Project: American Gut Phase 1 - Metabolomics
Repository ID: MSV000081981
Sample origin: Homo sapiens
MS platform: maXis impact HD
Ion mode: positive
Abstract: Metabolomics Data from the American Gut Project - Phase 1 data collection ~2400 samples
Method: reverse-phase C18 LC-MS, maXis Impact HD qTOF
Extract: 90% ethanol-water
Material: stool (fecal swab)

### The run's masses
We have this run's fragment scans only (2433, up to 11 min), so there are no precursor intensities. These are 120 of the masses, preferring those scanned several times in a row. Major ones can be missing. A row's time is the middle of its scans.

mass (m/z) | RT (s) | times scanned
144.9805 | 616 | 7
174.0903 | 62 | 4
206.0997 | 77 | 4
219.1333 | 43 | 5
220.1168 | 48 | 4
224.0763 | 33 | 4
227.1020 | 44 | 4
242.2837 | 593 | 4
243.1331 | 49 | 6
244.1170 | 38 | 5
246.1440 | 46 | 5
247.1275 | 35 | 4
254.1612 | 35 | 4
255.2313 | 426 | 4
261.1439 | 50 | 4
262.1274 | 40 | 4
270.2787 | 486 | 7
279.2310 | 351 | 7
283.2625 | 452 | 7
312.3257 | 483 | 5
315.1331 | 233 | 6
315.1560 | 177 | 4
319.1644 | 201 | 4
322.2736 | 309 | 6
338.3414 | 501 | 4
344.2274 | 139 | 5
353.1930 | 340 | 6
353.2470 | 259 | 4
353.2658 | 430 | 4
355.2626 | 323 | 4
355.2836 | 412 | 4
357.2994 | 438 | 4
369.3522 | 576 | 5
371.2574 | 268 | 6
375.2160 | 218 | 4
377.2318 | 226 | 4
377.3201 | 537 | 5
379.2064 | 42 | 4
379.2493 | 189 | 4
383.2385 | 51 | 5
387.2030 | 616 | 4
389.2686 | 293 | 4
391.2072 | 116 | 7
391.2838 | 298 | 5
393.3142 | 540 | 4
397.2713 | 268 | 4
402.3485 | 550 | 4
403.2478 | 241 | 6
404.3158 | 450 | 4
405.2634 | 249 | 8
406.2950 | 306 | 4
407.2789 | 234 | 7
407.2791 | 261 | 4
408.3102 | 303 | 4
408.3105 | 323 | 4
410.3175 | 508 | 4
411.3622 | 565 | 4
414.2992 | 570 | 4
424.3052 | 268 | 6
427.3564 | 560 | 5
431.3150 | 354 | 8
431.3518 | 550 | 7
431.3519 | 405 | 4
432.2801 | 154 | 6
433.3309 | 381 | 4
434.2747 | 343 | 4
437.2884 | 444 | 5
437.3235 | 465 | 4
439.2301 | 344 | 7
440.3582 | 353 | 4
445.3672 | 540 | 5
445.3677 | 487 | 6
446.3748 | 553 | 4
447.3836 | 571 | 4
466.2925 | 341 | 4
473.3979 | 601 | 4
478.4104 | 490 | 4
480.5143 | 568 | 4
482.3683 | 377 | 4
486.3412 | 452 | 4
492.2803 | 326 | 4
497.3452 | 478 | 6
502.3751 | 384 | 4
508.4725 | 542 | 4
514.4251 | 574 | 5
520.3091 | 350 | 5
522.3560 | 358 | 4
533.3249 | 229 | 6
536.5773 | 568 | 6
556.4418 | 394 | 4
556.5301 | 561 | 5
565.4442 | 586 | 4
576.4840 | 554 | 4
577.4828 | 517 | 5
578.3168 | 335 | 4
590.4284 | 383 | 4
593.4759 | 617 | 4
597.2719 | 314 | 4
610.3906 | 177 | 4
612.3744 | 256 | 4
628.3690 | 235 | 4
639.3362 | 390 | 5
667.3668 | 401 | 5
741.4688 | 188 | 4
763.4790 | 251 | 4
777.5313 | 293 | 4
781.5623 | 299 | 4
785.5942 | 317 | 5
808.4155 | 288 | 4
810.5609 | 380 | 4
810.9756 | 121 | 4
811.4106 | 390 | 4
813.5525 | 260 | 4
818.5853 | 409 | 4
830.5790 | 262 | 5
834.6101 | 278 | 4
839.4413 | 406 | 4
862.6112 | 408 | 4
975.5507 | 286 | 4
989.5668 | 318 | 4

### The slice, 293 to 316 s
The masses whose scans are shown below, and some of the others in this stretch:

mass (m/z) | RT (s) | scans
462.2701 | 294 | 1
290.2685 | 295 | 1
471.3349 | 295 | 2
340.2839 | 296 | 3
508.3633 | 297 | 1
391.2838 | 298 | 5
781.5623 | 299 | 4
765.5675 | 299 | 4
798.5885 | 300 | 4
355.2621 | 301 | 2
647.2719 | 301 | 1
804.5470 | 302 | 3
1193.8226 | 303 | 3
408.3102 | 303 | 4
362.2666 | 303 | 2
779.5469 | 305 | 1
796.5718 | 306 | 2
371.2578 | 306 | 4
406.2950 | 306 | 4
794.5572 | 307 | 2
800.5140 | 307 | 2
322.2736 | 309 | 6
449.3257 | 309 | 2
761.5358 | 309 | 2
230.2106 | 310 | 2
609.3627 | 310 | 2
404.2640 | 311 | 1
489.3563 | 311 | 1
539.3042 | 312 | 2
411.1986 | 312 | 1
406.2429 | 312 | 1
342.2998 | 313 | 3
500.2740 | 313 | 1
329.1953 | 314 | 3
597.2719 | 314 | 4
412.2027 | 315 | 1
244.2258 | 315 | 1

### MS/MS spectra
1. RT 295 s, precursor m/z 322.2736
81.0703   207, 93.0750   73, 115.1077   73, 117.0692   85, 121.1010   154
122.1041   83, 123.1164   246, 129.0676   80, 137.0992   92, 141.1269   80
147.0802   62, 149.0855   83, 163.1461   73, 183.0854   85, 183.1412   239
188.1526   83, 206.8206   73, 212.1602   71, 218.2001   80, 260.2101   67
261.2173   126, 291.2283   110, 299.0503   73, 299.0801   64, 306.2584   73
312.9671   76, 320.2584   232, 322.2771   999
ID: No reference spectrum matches. No confident formula. Mass differences fit CH5N to 291.2283. Small ions: 123.1164 C9H15+, 121.1010 C9H13+, 117.0692 C9H9+, 81.0703 C6H9+.

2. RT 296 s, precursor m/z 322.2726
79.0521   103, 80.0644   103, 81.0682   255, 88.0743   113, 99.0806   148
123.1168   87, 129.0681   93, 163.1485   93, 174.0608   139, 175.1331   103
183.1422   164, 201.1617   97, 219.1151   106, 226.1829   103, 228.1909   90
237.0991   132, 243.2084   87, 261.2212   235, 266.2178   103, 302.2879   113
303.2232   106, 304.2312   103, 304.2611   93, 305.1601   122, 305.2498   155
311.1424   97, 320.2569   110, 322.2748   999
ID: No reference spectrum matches. No confident formula. Mass differences fit H2O to 304.2611. Small ions: 123.1168 C9H15+, 99.0806 C6H11O+, 88.0743 C4H10NO+.

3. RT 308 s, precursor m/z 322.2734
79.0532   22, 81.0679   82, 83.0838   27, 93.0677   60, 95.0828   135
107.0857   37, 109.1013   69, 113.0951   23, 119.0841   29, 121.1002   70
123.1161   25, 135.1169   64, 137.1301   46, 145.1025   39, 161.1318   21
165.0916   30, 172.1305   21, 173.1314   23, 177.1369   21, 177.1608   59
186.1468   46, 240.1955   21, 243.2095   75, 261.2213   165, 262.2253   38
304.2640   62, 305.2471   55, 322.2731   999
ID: A weak lead: NAE 18:3, C20H35NO2, [M+H]+.
Annotated peaks: 79.0532: C6H7+; 83.0838: C6H11+; 107.0857: C8H11+; 109.1013: C8H13+; 113.0951: C7H13O+; 119.0841: C9H11+; 121.1002: C9H13+; 123.1161: C9H15+; 135.1169: C10H15+; 161.1318: C12H17+; 173.1314: C13H17+; 186.1468: C10H20NO2+; 240.1955: C14H26NO2+ (loss of C6H10); 243.2095: C18H27+; 261.2213: C18H29O+ (loss of C2H7NO); 305.2471: C20H33O2+ (loss of NH3); 322.2731: precursor

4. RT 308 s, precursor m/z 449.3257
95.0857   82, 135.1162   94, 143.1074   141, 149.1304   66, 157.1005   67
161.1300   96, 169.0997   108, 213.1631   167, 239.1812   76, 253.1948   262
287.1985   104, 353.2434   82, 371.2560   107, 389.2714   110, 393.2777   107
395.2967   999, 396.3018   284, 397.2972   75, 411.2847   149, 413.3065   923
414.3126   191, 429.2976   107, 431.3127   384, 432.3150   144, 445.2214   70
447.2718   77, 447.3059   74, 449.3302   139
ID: Ion formula C27H45O5+; adduct and structure open.

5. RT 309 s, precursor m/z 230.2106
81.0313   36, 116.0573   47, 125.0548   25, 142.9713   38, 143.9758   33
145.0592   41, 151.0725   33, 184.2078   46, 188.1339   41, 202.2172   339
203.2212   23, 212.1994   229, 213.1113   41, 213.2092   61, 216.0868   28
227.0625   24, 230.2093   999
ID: Ion formula C13H28NO2+; adduct and structure open. A better scan would help confirm this.

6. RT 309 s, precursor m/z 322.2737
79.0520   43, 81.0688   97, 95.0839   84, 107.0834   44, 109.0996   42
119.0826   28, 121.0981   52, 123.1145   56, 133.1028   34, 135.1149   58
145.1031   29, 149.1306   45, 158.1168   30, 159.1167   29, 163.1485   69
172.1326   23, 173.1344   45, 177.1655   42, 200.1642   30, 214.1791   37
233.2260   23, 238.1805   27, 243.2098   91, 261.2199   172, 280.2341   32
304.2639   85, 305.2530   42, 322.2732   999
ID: Likely the lipid NAE 18:3 (C20H35NO2, [M+H]+). A better scan would help confirm this.
Annotated peaks: 81.0688: C6H9+; 95.0839: C7H11+; 109.0996: C8H13+; 135.1149: C10H15+; 149.1306: C11H17+; 158.1168: C8H16NO2+; 159.1167: C12H15+; 172.1326: C9H18NO2+; 200.1642: C11H22NO2+; 214.1791: C12H24NO2+; 233.2260: C17H29+ (loss of C3H7NO2); 243.2098: C18H27+; 261.2199: C18H29O+ (loss of C2H7NO); 322.2732: precursor

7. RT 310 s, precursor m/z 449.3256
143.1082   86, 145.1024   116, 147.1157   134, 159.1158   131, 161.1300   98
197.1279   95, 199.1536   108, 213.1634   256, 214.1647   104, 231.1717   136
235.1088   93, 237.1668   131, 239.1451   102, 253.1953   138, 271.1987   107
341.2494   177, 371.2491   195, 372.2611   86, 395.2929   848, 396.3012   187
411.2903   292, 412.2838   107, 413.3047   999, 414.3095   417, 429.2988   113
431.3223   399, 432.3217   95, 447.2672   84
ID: Ion formula C27H45O5+; adduct and structure open.
Annotated peaks: 147.1157: C11H15+; 159.1158: C12H15+; 213.1634: C16H21+; 231.1717: C16H23O+; 235.1088: C17H15O+; 237.1668: C11H25O5+; 395.2929: C27H39O2+ (loss of 3 H2O); 396.3012: C27H40O2+•; 413.3047: C27H41O3+ (loss of 2 H2O)

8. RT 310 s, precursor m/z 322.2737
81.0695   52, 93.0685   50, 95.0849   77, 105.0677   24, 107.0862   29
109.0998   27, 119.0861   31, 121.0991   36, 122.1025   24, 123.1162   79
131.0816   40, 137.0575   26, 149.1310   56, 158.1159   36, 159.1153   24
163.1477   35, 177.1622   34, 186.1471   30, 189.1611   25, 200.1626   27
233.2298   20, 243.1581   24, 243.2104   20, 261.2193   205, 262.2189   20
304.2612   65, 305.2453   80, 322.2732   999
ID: Likely the lipid NAE 18:3 (C20H35NO2, [M+H]+).
Annotated peaks: 81.0695: C6H9+; 93.0685: C7H9+; 95.0849: C7H11+; 109.0998: C8H13+; 123.1162: C9H15+; 149.1310: C11H17+; 158.1159: C8H16NO2+; 159.1153: C12H15+; 163.1477: C12H19+; 177.1622: C13H21+; 186.1471: C10H20NO2+; 189.1611: C14H21+; 200.1626: C11H22NO2+; 243.2104: C18H27+; 261.2193: C18H29O+ (loss of C2H7NO); 304.2612: C20H34NO+ (loss of H2O); 305.2453: C20H33O2+ (loss of NH3); 322.2732: precursor

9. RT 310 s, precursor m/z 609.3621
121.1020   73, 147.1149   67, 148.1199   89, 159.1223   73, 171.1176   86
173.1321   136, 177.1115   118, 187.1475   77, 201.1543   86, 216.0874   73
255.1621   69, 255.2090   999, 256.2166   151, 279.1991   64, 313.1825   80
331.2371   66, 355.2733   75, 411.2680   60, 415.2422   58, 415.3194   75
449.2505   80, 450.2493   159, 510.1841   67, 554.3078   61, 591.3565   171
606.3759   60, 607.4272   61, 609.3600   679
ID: Ion formula C33H53O10+; adduct and structure open. Likely class: Steroids and steroid derivatives.
Annotated peaks: 147.1149: C11H15+; 173.1321: C13H17+; 177.1115: C8H17O4+; 187.1475: C14H19+; 255.2090: C19H27+; 256.2166: C19H28+•; 313.1825: C13H29O8+; 415.2422: C25H35O5+; 415.3194: C27H43O3+; 449.2505: C25H37O7+; 609.3600: precursor

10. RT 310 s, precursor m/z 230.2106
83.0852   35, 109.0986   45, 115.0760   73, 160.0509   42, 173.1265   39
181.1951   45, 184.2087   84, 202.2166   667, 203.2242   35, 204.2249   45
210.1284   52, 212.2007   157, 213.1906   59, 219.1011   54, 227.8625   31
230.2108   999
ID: Ion C13H28NO2+, likely [M+H]+ of C13H27NO2; structure open. A better scan would help confirm this.
Annotated peaks: 83.0852: C6H11+; 202.2166: C12H28NO+ (loss of CO); 212.2007: C13H26NO+ (loss of H2O); 230.2108: precursor

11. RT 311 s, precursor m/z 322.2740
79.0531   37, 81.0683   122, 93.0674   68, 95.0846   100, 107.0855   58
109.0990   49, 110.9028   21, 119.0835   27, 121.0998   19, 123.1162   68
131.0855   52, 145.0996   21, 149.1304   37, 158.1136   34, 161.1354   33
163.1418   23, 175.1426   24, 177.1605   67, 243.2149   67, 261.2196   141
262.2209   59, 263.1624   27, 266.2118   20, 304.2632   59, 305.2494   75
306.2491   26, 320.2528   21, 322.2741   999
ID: Ion formula C20H36NO2+; adduct and structure open.
Annotated peaks: 79.0531: C6H7+; 81.0683: C6H9+; 95.0846: C7H11+; 107.0855: C8H11+; 119.0835: C9H11+; 121.0998: C9H13+; 123.1162: C9H15+; 131.0855: C10H11+; 145.0996: C11H13+; 149.1304: C11H17+; 261.2196: C18H29O+ (loss of C2H7NO); 304.2632: C20H34NO+ (loss of H2O); 322.2741: precursor

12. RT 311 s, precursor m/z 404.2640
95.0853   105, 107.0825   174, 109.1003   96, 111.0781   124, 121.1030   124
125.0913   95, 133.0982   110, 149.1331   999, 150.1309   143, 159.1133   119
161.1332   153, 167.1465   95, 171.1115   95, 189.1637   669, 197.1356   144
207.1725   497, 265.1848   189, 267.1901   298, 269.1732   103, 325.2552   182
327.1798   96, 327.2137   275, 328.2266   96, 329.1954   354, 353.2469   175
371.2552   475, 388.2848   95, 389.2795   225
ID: Tentative composition C20H38NO7+.

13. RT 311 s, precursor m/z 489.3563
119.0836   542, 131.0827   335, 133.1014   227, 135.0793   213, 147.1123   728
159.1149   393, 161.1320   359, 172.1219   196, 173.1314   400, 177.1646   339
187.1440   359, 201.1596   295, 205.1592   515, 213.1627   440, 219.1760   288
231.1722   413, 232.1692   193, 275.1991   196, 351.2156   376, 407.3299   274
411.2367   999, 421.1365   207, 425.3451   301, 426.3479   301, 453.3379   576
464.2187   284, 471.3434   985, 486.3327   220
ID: Ion formula C30H49O5+; adduct and structure open.

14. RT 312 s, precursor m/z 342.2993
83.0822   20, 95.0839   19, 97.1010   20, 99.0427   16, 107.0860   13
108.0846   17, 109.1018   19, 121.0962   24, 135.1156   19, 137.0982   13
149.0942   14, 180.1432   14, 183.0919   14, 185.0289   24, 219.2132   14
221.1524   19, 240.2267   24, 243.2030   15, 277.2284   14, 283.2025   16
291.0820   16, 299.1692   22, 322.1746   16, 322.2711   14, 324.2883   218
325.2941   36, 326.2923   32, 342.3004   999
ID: Ion formula C20H40NO3+; adduct and structure open.
Annotated peaks: 95.0839: C7H11+; 97.1010: C7H13+; 99.0427: C5H7O2+; 107.0860: C8H11+; 135.1156: C10H15+; 149.0942: C10H13O+; 324.2883: C20H38NO2+ (loss of H2O); 342.3004: precursor

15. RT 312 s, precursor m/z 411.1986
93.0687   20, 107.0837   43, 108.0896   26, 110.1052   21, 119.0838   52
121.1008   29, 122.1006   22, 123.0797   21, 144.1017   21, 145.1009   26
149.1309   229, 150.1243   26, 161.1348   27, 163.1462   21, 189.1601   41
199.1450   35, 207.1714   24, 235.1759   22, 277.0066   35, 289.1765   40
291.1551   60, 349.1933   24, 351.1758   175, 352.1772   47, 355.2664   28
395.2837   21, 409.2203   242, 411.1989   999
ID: Ion C19H32NaO8+, likely [M+Na]+ of C19H32O8; structure open.
Annotated peaks: 93.0687: C7H9+; 107.0837: C8H11+; 119.0838: C9H11+; 121.1008: C9H13+; 123.0797: C8H11O+; 145.1009: C11H13+; 149.1309: C11H17+; 163.1462: C12H19+; 351.1758: C17H28NaO6+ (loss of C2H4O2); 411.1989: precursor

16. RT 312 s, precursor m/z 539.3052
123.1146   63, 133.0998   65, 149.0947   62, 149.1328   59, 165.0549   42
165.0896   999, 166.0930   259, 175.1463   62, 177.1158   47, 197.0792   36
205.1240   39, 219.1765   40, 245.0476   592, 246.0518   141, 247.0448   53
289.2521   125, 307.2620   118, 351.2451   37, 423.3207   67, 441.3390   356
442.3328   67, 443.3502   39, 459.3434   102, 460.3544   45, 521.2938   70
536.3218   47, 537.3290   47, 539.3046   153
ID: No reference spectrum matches. No confident formula. Mass differences fit SO3 to 459.3434. Small ions: 133.0998 C10H13+.

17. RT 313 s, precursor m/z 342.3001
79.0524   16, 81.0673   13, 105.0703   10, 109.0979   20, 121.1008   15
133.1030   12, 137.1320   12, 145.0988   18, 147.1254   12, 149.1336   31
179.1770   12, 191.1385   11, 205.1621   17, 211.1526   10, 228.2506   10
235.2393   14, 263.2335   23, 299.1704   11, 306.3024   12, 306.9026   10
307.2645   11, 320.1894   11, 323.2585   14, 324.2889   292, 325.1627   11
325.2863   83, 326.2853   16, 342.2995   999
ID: Ion C20H40NO3+, likely [M+H]+ of C20H39NO3; structure open.
Annotated peaks: 121.1008: C9H13+; 137.1320: C10H17+; 179.1770: C13H23+; 235.2393: C17H31+; 263.2335: C18H31O+; 324.2889: C20H38NO2+ (loss of H2O); 342.2995: precursor

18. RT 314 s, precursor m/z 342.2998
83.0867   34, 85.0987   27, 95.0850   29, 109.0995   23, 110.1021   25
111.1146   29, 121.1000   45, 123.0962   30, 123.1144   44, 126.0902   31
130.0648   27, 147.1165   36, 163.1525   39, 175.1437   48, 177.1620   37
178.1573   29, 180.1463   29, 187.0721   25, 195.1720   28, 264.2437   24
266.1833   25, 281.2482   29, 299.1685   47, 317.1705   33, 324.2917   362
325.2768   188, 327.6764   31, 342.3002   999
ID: Tentative composition C20H40NO3+.

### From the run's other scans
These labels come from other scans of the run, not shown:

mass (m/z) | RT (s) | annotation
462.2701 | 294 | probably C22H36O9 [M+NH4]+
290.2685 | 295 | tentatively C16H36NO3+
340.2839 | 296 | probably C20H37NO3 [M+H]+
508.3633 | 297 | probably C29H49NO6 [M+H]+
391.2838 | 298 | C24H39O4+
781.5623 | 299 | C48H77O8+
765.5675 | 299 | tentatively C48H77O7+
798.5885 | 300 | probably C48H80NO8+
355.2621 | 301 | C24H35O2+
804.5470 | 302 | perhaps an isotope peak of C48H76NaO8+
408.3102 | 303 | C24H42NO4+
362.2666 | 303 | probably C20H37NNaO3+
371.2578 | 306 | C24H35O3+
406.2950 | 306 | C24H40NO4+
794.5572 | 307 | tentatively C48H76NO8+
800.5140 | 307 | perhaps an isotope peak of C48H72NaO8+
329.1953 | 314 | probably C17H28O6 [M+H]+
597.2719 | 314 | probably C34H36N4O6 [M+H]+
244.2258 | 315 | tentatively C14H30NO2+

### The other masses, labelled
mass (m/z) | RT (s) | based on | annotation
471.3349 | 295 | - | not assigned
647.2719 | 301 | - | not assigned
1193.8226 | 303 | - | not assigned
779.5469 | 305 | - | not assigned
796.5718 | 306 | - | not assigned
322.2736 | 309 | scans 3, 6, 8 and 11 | likely NAE 18:3, C20H35NO2 [M+H]+
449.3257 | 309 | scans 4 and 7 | probably C27H45O5+
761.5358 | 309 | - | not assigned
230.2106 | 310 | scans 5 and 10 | probably C13H27NO2 [M+H]+
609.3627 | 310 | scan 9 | C33H53O10+
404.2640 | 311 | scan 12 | tentatively C20H38NO7+
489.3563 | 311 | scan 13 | probably C30H49O5+
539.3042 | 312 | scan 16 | not assigned
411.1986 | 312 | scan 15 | probably C19H32O8 [M+Na]+
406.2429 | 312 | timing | probably [M+NH4]+ of the molecule that gives 411.1986 (C19H32O8)
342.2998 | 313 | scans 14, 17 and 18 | probably C20H39NO3 [M+H]+
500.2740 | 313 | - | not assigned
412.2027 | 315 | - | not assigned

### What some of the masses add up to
- At 312 s, 2 masses probably come from one molecule, C19H32O8: 411.1986 [M+Na]+ and 406.2429 [M+NH4]+.